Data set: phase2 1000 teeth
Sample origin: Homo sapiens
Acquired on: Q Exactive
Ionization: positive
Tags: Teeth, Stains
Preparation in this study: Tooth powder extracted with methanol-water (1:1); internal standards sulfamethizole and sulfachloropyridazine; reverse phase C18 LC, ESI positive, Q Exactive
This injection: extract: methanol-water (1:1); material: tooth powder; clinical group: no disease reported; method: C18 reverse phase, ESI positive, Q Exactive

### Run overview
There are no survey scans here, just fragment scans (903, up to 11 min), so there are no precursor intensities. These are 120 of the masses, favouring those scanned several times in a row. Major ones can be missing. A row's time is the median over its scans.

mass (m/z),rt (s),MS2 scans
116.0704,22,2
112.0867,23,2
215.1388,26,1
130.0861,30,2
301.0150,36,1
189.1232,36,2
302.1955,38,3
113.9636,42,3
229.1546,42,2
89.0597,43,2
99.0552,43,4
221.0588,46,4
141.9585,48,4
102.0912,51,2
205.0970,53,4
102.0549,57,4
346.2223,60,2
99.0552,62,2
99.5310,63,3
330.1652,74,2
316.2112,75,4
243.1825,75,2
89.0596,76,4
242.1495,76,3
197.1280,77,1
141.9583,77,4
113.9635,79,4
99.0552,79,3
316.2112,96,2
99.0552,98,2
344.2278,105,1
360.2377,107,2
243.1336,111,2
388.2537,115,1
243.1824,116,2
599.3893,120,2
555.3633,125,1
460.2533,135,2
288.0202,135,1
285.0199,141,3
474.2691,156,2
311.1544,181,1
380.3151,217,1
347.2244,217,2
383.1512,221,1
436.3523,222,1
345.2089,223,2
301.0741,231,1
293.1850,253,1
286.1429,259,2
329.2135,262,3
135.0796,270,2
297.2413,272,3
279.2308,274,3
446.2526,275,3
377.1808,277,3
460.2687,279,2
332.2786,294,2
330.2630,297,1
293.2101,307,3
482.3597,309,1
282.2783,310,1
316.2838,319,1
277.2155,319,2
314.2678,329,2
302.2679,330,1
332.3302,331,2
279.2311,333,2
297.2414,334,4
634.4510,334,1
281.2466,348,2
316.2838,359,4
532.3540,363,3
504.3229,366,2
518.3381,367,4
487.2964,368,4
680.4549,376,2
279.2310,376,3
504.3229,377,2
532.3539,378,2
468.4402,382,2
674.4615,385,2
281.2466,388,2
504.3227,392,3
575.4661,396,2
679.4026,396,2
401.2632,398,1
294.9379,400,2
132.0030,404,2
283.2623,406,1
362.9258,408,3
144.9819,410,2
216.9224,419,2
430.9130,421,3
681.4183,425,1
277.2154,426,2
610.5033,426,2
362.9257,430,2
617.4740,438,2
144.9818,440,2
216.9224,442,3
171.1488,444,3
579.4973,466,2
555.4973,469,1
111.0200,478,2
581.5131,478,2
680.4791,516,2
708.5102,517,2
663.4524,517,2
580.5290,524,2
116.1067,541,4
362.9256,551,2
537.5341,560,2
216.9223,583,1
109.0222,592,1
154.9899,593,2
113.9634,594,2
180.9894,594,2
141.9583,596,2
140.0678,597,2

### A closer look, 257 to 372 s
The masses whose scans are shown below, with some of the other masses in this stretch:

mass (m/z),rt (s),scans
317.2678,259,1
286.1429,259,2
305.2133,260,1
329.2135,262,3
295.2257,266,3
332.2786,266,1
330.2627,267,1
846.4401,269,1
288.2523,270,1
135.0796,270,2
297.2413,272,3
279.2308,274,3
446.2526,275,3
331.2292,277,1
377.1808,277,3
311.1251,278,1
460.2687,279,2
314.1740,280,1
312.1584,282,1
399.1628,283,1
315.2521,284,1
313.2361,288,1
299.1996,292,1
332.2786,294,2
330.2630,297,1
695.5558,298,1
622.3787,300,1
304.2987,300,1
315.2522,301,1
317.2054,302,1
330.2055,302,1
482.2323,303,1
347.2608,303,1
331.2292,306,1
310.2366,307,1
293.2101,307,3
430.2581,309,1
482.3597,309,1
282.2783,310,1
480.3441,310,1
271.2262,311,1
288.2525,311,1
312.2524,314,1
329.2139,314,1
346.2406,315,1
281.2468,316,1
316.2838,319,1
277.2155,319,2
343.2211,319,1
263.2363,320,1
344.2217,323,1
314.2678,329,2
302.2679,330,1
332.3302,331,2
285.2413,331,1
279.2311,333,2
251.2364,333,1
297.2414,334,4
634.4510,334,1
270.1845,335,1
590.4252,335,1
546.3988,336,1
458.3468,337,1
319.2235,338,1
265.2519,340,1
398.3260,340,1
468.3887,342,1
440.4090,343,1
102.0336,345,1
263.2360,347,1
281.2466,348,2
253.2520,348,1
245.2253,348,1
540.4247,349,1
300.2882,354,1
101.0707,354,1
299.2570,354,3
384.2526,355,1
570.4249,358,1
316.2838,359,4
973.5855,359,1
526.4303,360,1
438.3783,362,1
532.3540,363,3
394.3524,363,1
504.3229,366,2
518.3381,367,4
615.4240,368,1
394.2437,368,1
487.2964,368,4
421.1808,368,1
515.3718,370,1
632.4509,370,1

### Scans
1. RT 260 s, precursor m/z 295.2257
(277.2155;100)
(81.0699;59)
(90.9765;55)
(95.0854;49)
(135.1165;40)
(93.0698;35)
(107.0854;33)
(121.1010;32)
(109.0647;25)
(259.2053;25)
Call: Ion formula C18H31O3+; adduct and structure open.
Annotated peaks: 81.0699: C6H9+; 93.0698: C7H9+; 95.0854: C7H11+; 107.0854: C8H11+ (C10H20O3 lost); 109.0647: C7H9O+ (C11H22O2 lost); 121.1010: C9H13+ (C9H18O3 lost); 135.1165: C10H15+ (C8H16O3 lost); 259.2053: C18H27O+ (2 H2O lost); 277.2155: C18H29O2+ (H2O lost)

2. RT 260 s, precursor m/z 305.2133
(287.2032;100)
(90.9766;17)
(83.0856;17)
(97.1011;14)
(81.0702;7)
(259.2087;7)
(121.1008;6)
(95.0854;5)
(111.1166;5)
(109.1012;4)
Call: Likely formula C16H32O3S ([M+H]+, ion C16H33O3S+). A better scan would help confirm this.
Annotated peaks: 81.0702: C6H9+; 83.0856: C6H11+; 95.0854: C7H11+; 97.1011: C7H13+; 109.1012: C8H13+; 111.1166: C8H15+ (C8H18O3S lost); 121.1008: C9H13+; 259.2087: C15H31OS+ (CH2O2 lost); 287.2032: C16H31O2S+ (H2O lost)

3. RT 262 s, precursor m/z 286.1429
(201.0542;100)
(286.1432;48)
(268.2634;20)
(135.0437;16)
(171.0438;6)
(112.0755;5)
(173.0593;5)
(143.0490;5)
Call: Piperine, C17H19NO3, [M+H]+, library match (level 2). SMILES O=C(C=CC=Cc1ccc2c(c1)OCO2)N1CCCCC1.
Annotated peaks: 112.0755: C6H10NO+ (*C(=O)N1CCCCC1); 135.0437: C8H7O2+ (C9H13NO lost); 143.0490: C10H7O+ (C7H13NO2 lost); 171.0438: C11H7O2+ (C6H13NO lost); 173.0593: C11H9O2+ (*C=CC=Cc1ccc2c(c1)OCO2); 201.0542: C12H9O3+ (*C(=O)C=CC=Cc1ccc2c(c1)OCO2); 286.1432: precursor

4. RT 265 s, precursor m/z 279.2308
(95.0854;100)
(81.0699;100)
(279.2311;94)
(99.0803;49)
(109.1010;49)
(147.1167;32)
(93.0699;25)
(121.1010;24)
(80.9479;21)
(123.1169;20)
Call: Ion formula C18H31O2+; adduct and structure open.
Annotated peaks: 81.0699: C6H9+ (C12H22O2 lost); 93.0699: C7H9+ (C11H22O2 lost); 95.0854: C7H11+ (C11H20O2 lost); 99.0803: C6H11O+ (C12H20O lost); 109.1010: C8H13+ (C10H18O2 lost); 121.1010: C9H13+ (C9H18O2 lost); 123.1169: C9H15+ (C9H16O2 lost); 147.1167: C11H15+ (C7H16O2 lost); 279.2311: precursor

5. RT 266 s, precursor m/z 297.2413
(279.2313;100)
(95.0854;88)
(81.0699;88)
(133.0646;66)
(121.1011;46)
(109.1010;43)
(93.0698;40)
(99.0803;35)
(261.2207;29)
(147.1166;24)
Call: Ion formula C18H33O3+; adduct and structure open.
Annotated peaks: 81.0699: C6H9+; 93.0698: C7H9+; 95.0854: C7H11+; 99.0803: C6H11O+ (C12H22O2 lost); 109.1010: C8H13+ (C10H20O3 lost); 121.1011: C9H13+ (C9H20O3 lost); 133.0646: C9H9O+; 147.1166: C11H15+; 261.2207: C18H29O+ (2 H2O lost); 279.2313: C18H31O2+ (H2O lost)

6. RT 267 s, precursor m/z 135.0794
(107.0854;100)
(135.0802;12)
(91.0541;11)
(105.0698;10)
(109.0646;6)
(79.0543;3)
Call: Ion formula C9H11O+; adduct and structure open. May be an in-source fragment.
Annotated peaks: 91.0541: C7H7+ (C2H4O lost); 105.0698: C8H9+ (CH2O lost); 107.0854: C8H11+ (CO lost); 109.0646: C7H9O+ (C2H2 lost); 135.0802: precursor

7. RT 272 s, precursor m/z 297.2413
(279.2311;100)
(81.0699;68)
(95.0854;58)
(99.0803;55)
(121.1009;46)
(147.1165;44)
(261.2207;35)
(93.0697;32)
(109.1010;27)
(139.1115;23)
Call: Ion formula C18H33O3+; adduct and structure open.
Annotated peaks: 81.0699: C6H9+; 93.0697: C7H9+; 95.0854: C7H11+; 99.0803: C6H11O+ (C12H22O2 lost); 109.1010: C8H13+ (C10H20O3 lost); 121.1009: C9H13+ (C9H20O3 lost); 139.1115: C9H15O+ (C9H18O2 lost); 147.1165: C11H15+; 261.2207: C18H29O+ (2 H2O lost); 279.2311: C18H31O2+ (H2O lost)

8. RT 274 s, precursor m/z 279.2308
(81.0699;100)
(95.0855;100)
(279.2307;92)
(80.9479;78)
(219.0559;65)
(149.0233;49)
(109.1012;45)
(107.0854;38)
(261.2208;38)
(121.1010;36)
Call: Ion formula C18H31O2+; adduct and structure open.
Annotated peaks: 81.0699: C6H9+ (C12H22O2 lost); 95.0855: C7H11+ (C11H20O2 lost); 107.0854: C8H11+ (C10H20O2 lost); 109.1012: C8H13+ (C10H18O2 lost); 121.1010: C9H13+ (C9H18O2 lost); 261.2208: C18H29O+ (H2O lost); 279.2307: precursor

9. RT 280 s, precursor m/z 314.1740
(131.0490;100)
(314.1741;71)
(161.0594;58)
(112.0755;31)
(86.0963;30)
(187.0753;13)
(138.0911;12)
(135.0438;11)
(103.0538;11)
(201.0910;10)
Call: Ion formula C19H24NO3+; adduct and structure open. Class: Benzodioxoles.
Annotated peaks: 86.0963: C5H12N+; 103.0538: C8H7+; 112.0755: C6H10NO+; 131.0490: C9H7O+ (C10H17NO2 lost); 135.0438: C8H7O2+ (C11H17NO lost); 138.0911: C8H12NO+ (C11H12O2 lost); 161.0594: C10H9O2+ (C9H15NO lost); 187.0753: C12H11O2+ (C7H13NO lost); 201.0910: C13H13O2+ (C6H11NO lost); 314.1741: precursor

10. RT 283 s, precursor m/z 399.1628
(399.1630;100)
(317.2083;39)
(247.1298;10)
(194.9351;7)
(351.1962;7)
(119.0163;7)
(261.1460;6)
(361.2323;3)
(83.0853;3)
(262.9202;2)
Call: Fragments with one fitting formula: 83.0853 C6H11+.

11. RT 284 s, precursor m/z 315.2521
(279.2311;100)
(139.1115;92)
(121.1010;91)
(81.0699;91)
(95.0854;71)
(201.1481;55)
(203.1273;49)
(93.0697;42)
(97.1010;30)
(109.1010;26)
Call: Likely formula C18H34O4 ([M+H]+, ion C18H35O4+).
Ranked candidates for C18H34O4 [M+H]+: 10% CCCCCCC(O)CC(=O)CCCCCCCCC(=O)O (in silico); 8% 8-hydroxy-8-(3-octyloxiran-2-yl)octanoic acid, CCCCCCCCC1OC1C(O)CCCCCCC(=O)O; 82% not listed
Annotated peaks: 81.0699: C6H9+; 93.0697: C7H9+; 95.0854: C7H11+; 97.1010: C7H13+; 109.1010: C8H13+; 121.1010: C9H13+; 139.1115: C9H15O+ (C9H20O3 lost); 201.1481: C11H21O3+ (C7H14O lost); 203.1273: C10H19O4+ (C8H16 lost); 279.2311: C18H31O2+ (2 H2O lost)

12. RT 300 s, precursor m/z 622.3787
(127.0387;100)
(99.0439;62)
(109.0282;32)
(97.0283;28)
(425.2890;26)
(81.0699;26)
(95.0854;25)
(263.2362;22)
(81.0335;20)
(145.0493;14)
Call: Likely formula C30H52O12 ([M+NH4]+, ion C30H56NO12+).
Ranked candidates for C30H52O12 [M+NH4]+: 6% CCCCCC=CCC=CCCCCCCCC(=O)OCC1(OC2OC(CO)C(O)C(O)C2O)OC(CO)C(O)C1O; 6% CCCCCC=CCC=CCCCCCCCC(=O)OCC1OC(OC2(CO)OC(CO)C(O)C2O)C(O)C(O)C1O; 3% CCCCCC=CCC=CCCCCCCCC(=O)OCC1OC(CO)(OC2OC(CO)C(O)C(O)C2O)C(O)C1O; 3% CCCCCC=CCC=CCCCCCCCC(=O)OCC1OC(OC2OC(CO)C(O)C(O)C2O)C(O)C(O)C1O; 82% not listed
Annotated peaks: 81.0335: C5H5O+; 81.0699: C6H9+; 95.0854: C7H11+; 97.0283: C5H5O2+; 99.0439: C5H7O2+; 109.0282: C6H5O2+; 127.0387: C6H7O3+; 145.0493: C6H9O4+; 263.2362: C18H31O+; 425.2890: C24H41O6+ (C6H15NO6 lost)

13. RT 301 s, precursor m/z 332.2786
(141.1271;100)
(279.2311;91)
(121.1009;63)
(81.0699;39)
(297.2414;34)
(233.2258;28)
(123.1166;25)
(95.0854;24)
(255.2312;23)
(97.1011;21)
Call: Likely formula C18H34O4 ([M+NH4]+, ion C18H38NO4+).
Annotated peaks: 81.0699: C6H9+; 95.0854: C7H11+; 97.1011: C7H13+; 121.1009: C9H13+; 123.1166: C9H15+; 141.1271: C9H17O+ (C9H21NO3 lost); 233.2258: C17H29+; 255.2312: C16H31O2+ (C2H7NO2 lost); 279.2311: C18H31O2+ (2 H2O + NH3 lost); 297.2414: C18H33O3+ (H2O + NH3 lost)

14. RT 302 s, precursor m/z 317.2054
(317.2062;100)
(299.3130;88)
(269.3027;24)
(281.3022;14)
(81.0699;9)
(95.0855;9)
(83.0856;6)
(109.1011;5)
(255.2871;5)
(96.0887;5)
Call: Fragments with one fitting formula: 109.1011 C8H13+, 95.0855 C7H11+, 83.0856 C6H11+, 81.0699 C6H9+.

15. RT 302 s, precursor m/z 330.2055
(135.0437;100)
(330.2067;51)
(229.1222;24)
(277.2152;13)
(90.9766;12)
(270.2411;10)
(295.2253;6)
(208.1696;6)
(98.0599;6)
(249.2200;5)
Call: Ion formula C20H28NO3+; adduct and structure open.
Annotated peaks: 98.0599: C5H8NO+; 135.0437: C8H7O2+ (C12H21NO lost); 208.1696: C13H22NO+ (C7H6O2 lost); 229.1222: C15H17O2+ (C5H11NO lost); 330.2067: precursor

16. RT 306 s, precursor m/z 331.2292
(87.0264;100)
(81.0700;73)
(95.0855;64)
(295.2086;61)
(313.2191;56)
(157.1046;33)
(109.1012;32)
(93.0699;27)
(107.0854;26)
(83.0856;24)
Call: Best formula C18H34O3S as [M+H]+; not identified further.
Annotated peaks: 81.0700: C6H9+; 83.0856: C6H11+; 87.0264: C4H7S+; 93.0699: C7H9+; 95.0855: C7H11+; 107.0854: C8H11+; 109.1012: C8H13+; 157.1046: C9H17S+ (C9H18O3 lost); 295.2086: C18H31OS+ (2 H2O lost); 313.2191: C18H33O2S+ (H2O lost)

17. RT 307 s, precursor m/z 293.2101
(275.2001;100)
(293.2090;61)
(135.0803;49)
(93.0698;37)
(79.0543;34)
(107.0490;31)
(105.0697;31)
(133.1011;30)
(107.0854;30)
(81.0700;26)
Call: FA 18:2;O3, C18H32O5, [M+H-2H2O]+ (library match).
Annotated peaks: 79.0543: C6H7+; 81.0700: C6H9+; 93.0698: C7H9+; 105.0697: C8H9+ (C10H20O3 lost); 107.0490: C7H7O+ (C11H22O2 lost); 107.0854: C8H11+ (C10H18O3 lost); 133.1011: C10H13+ (C8H16O3 lost); 135.0803: C9H11O+ (C9H18O2 lost); 275.2001: C18H27O2+ (H2O lost); 293.2090: precursor

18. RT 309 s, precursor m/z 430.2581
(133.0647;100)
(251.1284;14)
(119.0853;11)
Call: Ion formula probably C25H36NO5+.
Annotated peaks: 119.0853: C9H11+; 133.0647: C9H9O+; 251.1284: C14H19O4+ (C11H17NO lost)

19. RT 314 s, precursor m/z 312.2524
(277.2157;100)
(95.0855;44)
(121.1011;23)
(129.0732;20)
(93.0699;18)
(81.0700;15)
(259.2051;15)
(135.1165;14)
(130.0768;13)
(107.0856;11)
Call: Likely formula C18H30O3 ([M+NH4]+, ion C18H34NO3+).
Annotated peaks: 81.0700: C6H9+; 93.0699: C7H9+; 95.0855: C7H11+; 107.0856: C8H11+; 121.1011: C9H13+ (C9H21NO3 lost); 130.0768: C10H10+•; 135.1165: C10H15+ (C8H19NO3 lost); 259.2051: C18H27O+ (2 H2O + NH3 lost); 277.2157: C18H29O2+ (H2O + NH3 lost)

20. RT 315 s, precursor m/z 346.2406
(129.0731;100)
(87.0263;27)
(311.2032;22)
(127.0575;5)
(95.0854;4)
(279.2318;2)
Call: Ion formula probably C18H36NO3S+.
Annotated peaks: 87.0263: C4H7S+; 127.0575: C7H11S+; 129.0731: C7H13S+; 311.2032: C18H31O2S+ (H2O + NH3 lost)

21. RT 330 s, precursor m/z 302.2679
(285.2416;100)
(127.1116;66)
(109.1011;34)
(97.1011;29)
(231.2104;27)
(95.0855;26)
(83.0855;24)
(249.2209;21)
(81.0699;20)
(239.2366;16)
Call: Ion formula C17H36NO3+; adduct and structure open.
Annotated peaks: 81.0699: C6H9+; 83.0855: C6H11+; 95.0855: C7H11+; 97.1011: C7H13+; 109.1011: C8H13+; 127.1116: C8H15O+ (C9H21NO2 lost); 231.2104: C17H27+; 239.2366: C16H31O+ (CH5NO2 lost); 249.2209: C17H29O+ (2 H2O + NH3 lost); 285.2416: C17H33O3+ (NH3 lost)

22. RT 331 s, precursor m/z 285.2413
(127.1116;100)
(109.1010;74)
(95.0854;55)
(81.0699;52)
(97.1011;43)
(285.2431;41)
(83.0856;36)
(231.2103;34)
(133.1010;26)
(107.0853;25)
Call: Ion formula C17H33O3+; adduct and structure open.
Annotated peaks: 81.0699: C6H9+; 83.0856: C6H11+; 95.0854: C7H11+ (C10H22O3 lost); 97.1011: C7H13+ (C10H20O3 lost); 107.0853: C8H11+; 109.1010: C8H13+ (C9H20O3 lost); 127.1116: C8H15O+ (C9H18O2 lost); 133.1010: C10H13+; 231.2103: C17H27+ (3 H2O lost); 285.2431: precursor

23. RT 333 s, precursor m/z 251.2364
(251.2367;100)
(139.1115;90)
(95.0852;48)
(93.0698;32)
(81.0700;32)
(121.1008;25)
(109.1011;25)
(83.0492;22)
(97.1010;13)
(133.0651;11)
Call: Ion formula C17H31O+; adduct and structure open.
Annotated peaks: 81.0700: C6H9+ (C11H22O lost); 83.0492: C5H7O+ (C12H24 lost); 93.0698: C7H9+ (C10H22O lost); 95.0852: C7H11+ (C10H20O lost); 97.1010: C7H13+ (C10H18O lost); 109.1011: C8H13+ (C9H18O lost); 121.1008: C9H13+ (C8H18O lost); 139.1115: C9H15O+ (C8H16 lost); 251.2367: precursor

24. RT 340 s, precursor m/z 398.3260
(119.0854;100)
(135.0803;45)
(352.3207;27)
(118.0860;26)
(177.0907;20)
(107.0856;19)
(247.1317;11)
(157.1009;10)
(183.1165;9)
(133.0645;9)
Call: Ion formula probably C23H44NO4+.
Annotated peaks: 107.0856: C8H11+; 118.0860: C5H12NO2+; 119.0854: C9H11+; 133.0645: C9H9O+; 135.0803: C9H11O+; 157.1009: C12H13+; 177.0907: C11H13O2+; 183.1165: C14H15+; 352.3207: C22H42NO2+ (CH2O2 lost)

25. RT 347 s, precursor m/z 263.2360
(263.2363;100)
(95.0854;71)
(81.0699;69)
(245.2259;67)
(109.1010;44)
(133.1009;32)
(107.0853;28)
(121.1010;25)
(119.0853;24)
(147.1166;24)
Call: Ion formula C18H31O+; adduct and structure open.
Annotated peaks: 81.0699: C6H9+ (C12H22O lost); 95.0854: C7H11+ (C11H20O lost); 107.0853: C8H11+ (C10H20O lost); 109.1010: C8H13+ (C10H18O lost); 119.0853: C9H11+ (C9H20O lost); 121.1010: C9H13+ (C9H18O lost); 133.1009: C10H13+ (C8H18O lost); 147.1166: C11H15+ (C7H16O lost); 245.2259: C18H29+ (H2O lost); 263.2363: precursor

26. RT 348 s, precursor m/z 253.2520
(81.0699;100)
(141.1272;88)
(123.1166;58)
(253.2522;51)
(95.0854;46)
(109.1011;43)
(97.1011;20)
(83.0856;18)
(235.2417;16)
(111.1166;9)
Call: Ion formula C17H33O+; adduct and structure open.
Annotated peaks: 81.0699: C6H9+ (C11H24O lost); 83.0856: C6H11+ (C11H22O lost); 95.0854: C7H11+ (C10H22O lost); 97.1011: C7H13+ (C10H20O lost); 109.1011: C8H13+ (C9H20O lost); 111.1166: C8H15+ (C9H18O lost); 123.1166: C9H15+ (C8H18O lost); 141.1272: C9H17O+ (C8H16 lost); 235.2417: C17H31+ (H2O lost); 253.2522: precursor

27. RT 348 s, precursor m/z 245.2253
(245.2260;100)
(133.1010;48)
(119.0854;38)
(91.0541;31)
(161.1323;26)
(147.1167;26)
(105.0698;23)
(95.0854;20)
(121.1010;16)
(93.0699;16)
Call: Ion formula C18H29+; adduct and structure open.
Annotated peaks: 91.0541: C7H7+ (C11H22 lost); 93.0699: C7H9+ (C11H20 lost); 95.0854: C7H11+ (C11H18 lost); 105.0698: C8H9+ (C10H20 lost); 119.0854: C9H11+ (C9H18 lost); 121.1010: C9H13+ (C9H16 lost); 133.1010: C10H13+ (C8H16 lost); 147.1167: C11H15+ (C7H14 lost); 161.1323: C12H17+ (C6H12 lost); 245.2260: precursor

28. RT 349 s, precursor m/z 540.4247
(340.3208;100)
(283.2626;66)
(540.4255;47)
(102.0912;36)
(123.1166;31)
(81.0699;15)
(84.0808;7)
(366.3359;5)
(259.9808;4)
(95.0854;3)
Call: Ion formula C31H58NO6+; adduct and structure open. Class: Fatty Acyls.
Annotated peaks: 81.0699: C6H9+; 84.0808: C5H10N+; 102.0912: C5H12NO+; 123.1166: C9H15+; 283.2626: C18H35O2+; 340.3208: C21H42NO2+; 366.3359: C23H44NO2+ (C8H14O4 lost); 540.4255: precursor

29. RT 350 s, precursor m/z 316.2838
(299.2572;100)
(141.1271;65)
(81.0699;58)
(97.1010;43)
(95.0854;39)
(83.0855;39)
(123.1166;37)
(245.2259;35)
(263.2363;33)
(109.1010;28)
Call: Ion formula C18H38NO3+; adduct and structure open.
Annotated peaks: 81.0699: C6H9+; 83.0855: C6H11+; 95.0854: C7H11+; 97.1010: C7H13+; 109.1010: C8H13+; 123.1166: C9H15+; 141.1271: C9H17O+ (C9H21NO2 lost); 245.2259: C18H29+; 263.2363: C18H31O+ (2 H2O + NH3 lost); 299.2572: C18H35O3+ (NH3 lost)

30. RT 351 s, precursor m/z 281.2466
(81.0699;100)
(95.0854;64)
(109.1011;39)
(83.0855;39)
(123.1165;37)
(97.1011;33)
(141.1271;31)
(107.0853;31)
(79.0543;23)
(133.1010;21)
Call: Ion formula C18H33O2+; adduct and structure open.
Annotated peaks: 79.0543: C6H7+; 81.0699: C6H9+; 83.0855: C6H11+ (C12H22O2 lost); 95.0854: C7H11+ (C11H22O2 lost); 97.1011: C7H13+ (C11H20O2 lost); 107.0853: C8H11+ (C10H22O2 lost); 109.1011: C8H13+ (C10H20O2 lost); 123.1165: C9H15+ (C9H18O2 lost); 133.1010: C10H13+; 141.1271: C9H17O+ (C9H16O lost)

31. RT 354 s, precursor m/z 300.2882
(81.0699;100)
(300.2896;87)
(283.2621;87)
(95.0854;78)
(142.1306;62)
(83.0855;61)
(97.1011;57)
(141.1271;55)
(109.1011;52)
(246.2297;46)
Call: Ion formula C18H38NO2+; adduct and structure open.
Annotated peaks: 81.0699: C6H9+; 83.0855: C6H11+; 95.0854: C7H11+; 97.1011: C7H13+; 109.1011: C8H13+; 141.1271: C9H17O+ (C9H21NO lost); 283.2621: C18H35O2+ (NH3 lost); 300.2896: precursor

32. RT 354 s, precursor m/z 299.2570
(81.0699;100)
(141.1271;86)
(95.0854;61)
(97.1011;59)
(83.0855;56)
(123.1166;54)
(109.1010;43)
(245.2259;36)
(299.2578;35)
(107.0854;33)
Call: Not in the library, but it fragments like FA 18:2 offset by +18.0106 = +H2O. (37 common, 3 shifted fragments) That gives C18H35O3+. Reads as water added: a hydrated form, or a less dehydrated ion of the same compound. Treat the relationship as a lead only.
Annotated peaks: 81.0699: C6H9+; 83.0855: C6H11+; 95.0854: C7H11+; 97.1011: C7H13+; 107.0854: C8H11+; 109.1010: C8H13+ (C10H22O3 lost); 123.1166: C9H15+ (C9H20O3 lost); 141.1271: C9H17O+ (C9H18O2 lost); 245.2259: C18H29+ (3 H2O lost); 299.2578: precursor

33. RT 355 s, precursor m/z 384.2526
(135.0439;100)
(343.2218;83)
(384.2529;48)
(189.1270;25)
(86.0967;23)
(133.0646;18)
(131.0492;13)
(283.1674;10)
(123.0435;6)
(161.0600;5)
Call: [M+H]+ of C24H33NO3: guineensine, CC(C)CNC(=O)C=CC=CCCCCCCC=Cc1ccc2c(c1)OCO2, or an isomer much like it. Class: Benzodioxoles.
Ranked candidates for C24H33NO3 [M+H]+: 44% guineensine, CC(C)CNC(=O)C=CC=CCCCCCCC=Cc1ccc2c(c1)OCO2; 8% CCC(C)NC(=O)C=CC=CCCCCCCC=Cc1ccc2c(c1)OCO2; 48% not listed
Annotated peaks: 86.0967: C5H12N+; 123.0435: C7H7O2+; 131.0492: C9H7O+; 133.0646: C9H9O+; 135.0439: C8H7O2+; 161.0600: C10H9O2+; 189.1270: C13H17O+ (C11H17NO2 lost); 384.2529: precursor

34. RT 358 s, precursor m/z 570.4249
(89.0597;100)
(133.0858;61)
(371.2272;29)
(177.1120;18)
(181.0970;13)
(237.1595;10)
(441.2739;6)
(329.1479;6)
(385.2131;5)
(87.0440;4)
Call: Best structure, with high confidence: Antioxidant 1024, CC(C)(C)c1cc(CCC(=O)NNC(=O)CCc2cc(C(C)(C)C)c(O)c(C(C)(C)C)c2)cc(C(C)(C)C)c1O (C34H52N2O4, [M+NH4]+).
Ranked candidates for C34H52N2O4 [M+NH4]+: 91% Antioxidant 1024, CC(C)(C)c1cc(CCC(=O)NNC(=O)CCc2cc(C(C)(C)C)c(O)c(C(C)(C)C)c2)cc(C(C)(C)C)c1O; 9% not listed
Annotated peaks: 87.0440: C4H7O2+; 181.0970: C9H13N2O2+; 237.1595: C13H21N2O2+; 329.1479: C18H21N2O4+; 385.2131: C22H29N2O4+ (C12H27N lost); 441.2739: C26H37N2O4+ (C8H19N lost)

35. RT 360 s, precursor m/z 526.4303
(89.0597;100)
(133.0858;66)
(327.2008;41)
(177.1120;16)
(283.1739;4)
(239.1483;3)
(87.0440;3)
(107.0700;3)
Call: Likely formula C27H56O8 ([M+NH4]+, ion C27H60NO8+).
Ranked candidates for C27H56O8 [M+NH4]+: 19% CCCCCCCCCCCCCOCCOCCOCCOCCOCCOCCOCCO; 10% CCCCCCCCCCCC(C)OCCOCCOCCOCCOCCOCCOCCO (in silico); 71% not listed
Annotated peaks: 283.1739: C12H27O7+; 327.2008: C14H31O8+ (C13H29N lost)

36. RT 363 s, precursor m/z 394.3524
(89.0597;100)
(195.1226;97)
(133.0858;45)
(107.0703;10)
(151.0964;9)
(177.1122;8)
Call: Likely formula C21H44O5 ([M+NH4]+, ion C21H48NO5+). Class: Organooxygen compounds.
Ranked candidates for C21H44O5 [M+NH4]+: 13% 2-[2-[2-(2-tridecoxyethoxy)ethoxy]ethoxy]ethanol, CCCCCCCCCCCCCOCCOCCOCCOCCO; 6% 2-[2-[2-(2-tridecan-7-yloxyethoxy)ethoxy]ethoxy]ethanol, CCCCCCC(CCCCCC)OCCOCCOCCOCCO; 4% CCCCCCCCCCCC(C)OCCOCCOCCOCCO (in silico); 77% not listed
Annotated peaks: 107.0703: C4H11O3+; 151.0964: C6H15O4+; 195.1226: C8H19O5+ (C13H29N lost)

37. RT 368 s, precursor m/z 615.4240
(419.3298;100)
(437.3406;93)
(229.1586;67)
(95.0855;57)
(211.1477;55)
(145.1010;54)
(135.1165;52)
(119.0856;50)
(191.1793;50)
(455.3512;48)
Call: Likely formula C37H58O7 ([M+H]+, ion C37H59O7+).
Annotated peaks: 95.0855: C7H11+; 119.0856: C9H11+; 135.1165: C10H15+; 145.1010: C11H13+; 191.1793: C14H23+; 211.1477: C16H19+; 229.1586: C16H21O+; 419.3298: C30H43O+ (C7H16O6 lost); 437.3406: C30H45O2+ (C7H14O5 lost); 455.3512: C30H47O3+ (C7H12O4 lost)

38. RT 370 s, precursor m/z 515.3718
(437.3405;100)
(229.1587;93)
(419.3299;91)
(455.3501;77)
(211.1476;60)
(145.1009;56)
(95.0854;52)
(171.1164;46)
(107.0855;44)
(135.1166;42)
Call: Ion formula C32H51O5+; adduct and structure open.
Annotated peaks: 95.0854: C7H11+; 107.0855: C8H11+; 135.1166: C10H15+; 145.1009: C11H13+; 171.1164: C13H15+; 211.1476: C16H19+; 229.1587: C16H21O+; 419.3299: C30H43O+; 437.3405: C30H45O2+ (C2H6O3 lost); 455.3501: C30H47O3+ (C2H4O2 lost)

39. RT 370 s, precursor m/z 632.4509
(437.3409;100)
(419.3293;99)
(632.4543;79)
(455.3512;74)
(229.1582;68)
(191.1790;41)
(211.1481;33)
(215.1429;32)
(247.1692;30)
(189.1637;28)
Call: Comes out with scan 37, and the two masses fit one molecule, C37H58O7, as [M+H]+ there and [M+NH4]+ here. That would make the ion C37H62NO7+.
Annotated peaks: 189.1637: C14H21+; 191.1790: C14H23+; 211.1481: C16H19+; 215.1429: C15H19O+; 229.1582: C16H21O+; 247.1692: C16H23O2+; 437.3409: C30H45O2+ (C7H17NO5 lost); 455.3512: C30H47O3+ (C7H15NO4 lost); 632.4543: precursor

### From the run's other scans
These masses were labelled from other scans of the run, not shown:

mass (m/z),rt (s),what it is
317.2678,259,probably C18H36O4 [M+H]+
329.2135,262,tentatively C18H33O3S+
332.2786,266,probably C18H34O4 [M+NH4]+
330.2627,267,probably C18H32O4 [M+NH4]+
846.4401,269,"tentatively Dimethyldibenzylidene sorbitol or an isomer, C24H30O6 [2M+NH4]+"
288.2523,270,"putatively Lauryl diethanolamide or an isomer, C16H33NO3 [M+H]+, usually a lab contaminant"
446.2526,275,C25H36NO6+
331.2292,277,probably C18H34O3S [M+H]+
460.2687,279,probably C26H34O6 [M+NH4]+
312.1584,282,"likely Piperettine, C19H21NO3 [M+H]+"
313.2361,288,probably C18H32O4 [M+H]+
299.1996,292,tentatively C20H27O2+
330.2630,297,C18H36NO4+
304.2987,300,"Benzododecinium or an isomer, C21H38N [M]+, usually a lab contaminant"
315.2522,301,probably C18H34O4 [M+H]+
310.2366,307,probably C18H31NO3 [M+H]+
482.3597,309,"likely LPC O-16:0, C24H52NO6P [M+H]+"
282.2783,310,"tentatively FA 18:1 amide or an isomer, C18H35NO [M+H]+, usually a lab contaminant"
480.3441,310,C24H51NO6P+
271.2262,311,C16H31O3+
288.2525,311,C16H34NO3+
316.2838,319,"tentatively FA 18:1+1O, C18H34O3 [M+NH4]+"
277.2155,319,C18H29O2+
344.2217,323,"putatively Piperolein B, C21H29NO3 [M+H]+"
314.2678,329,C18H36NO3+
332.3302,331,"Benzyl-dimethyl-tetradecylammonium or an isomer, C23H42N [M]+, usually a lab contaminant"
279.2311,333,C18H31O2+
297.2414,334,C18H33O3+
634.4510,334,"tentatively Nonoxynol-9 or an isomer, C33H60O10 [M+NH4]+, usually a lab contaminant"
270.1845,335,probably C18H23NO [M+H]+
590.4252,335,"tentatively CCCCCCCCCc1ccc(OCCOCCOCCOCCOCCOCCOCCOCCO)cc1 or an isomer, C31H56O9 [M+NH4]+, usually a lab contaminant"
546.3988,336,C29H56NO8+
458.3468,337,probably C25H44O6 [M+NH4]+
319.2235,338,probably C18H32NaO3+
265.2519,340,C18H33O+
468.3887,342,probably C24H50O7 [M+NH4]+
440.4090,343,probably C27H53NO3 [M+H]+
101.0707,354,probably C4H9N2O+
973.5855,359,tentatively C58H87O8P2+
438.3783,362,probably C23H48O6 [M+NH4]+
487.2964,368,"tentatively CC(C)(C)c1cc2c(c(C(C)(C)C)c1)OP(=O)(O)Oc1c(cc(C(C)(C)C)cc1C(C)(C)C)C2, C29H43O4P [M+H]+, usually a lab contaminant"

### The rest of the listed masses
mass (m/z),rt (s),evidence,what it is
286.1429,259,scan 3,"putatively Piperine, C17H19NO3 [M+H]+"
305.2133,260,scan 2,probably C16H32O3S [M+H]+
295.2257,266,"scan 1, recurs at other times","C18H31O3+ (perhaps background, or a peak's tail)"
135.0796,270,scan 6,C9H11O+
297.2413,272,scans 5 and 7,C18H33O3+
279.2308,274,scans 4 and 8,C18H31O2+
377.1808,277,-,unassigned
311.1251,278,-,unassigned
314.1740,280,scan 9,C19H24NO3+
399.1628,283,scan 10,unassigned
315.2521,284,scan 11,probably C18H34O4 [M+H]+
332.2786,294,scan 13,probably C18H34O4 [M+NH4]+
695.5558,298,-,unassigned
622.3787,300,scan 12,probably C30H52O12 [M+NH4]+
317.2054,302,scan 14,unassigned
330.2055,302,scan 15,C20H28NO3+
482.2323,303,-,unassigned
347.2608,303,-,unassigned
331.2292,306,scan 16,probably C18H34O3S [M+H]+
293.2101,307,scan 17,"putatively FA 18:2;O3, C18H32O5 [M+H-2H2O]+"
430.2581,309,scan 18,tentatively C25H36NO5+
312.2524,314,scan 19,probably C18H30O3 [M+NH4]+
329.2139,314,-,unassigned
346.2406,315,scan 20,tentatively C18H36NO3S+
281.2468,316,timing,probably [M+H-H2O]+ of the molecule that gives 316.2838 (tentatively FA 18:1+1O)
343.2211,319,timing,probably [M+2Na-H]+ of the molecule that gives 316.2838 (tentatively FA 18:1+1O)
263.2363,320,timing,probably [M+H-2H2O]+ of the molecule that gives 316.2838 (tentatively FA 18:1+1O)
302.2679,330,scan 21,C17H36NO3+
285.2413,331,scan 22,C17H33O3+
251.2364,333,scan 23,C17H31O+
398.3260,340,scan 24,tentatively C23H44NO4+
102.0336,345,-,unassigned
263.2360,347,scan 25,C18H31O+
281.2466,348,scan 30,C18H33O2+
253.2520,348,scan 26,C17H33O+
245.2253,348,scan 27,C18H29+
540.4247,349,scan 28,C31H58NO6+
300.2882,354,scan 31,C18H38NO2+
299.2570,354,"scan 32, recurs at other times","C18H35O3+ (perhaps background, or a peak's tail)"
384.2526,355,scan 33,"guineensine or an isomer, C24H33NO3 [M+H]+"
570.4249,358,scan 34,"Antioxidant 1024, C34H52N2O4 [M+NH4]+, usually a lab contaminant"
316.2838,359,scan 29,C18H38NO3+
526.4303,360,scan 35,probably C27H56O8 [M+NH4]+
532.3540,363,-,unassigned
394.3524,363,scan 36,probably C21H44O5 [M+NH4]+
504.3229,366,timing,"probably [M+NH4]+ of the molecule that gives 487.2964 (C29H43O4P), usually a lab contaminant"
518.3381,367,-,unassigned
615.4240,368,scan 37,probably C37H58O7 [M+H]+
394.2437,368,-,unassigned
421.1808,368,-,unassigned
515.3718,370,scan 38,C32H51O5+
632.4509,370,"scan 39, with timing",probably [M+NH4]+ of the molecule that gives 615.4240 (C37H58O7)

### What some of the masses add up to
- At 319 s, 4 masses probably come from one molecule, tentatively FA 18:1+1O (C18H34O3): 316.2838 [M+NH4]+, 281.2468 [M+H-H2O]+, 263.2363 [M+H-2H2O]+ and 343.2211 [M+2Na-H]+.
- At 368 s, 2 masses probably come from one molecule, C37H58O7: 615.4240 [M+H]+ and 632.4509 [M+NH4]+.
- At 368 s, 2 masses probably come from one molecule, tentatively CC(C)(C)c1cc2c(c(C(C)(C)C)c1)OP(=O)(O)Oc1c(cc(C(C)(C)C)cc1C(C)(C)C)C2 (C29H43O4P), usually a lab contaminant: 487.2964 [M+H]+ and 504.3229 [M+NH4]+.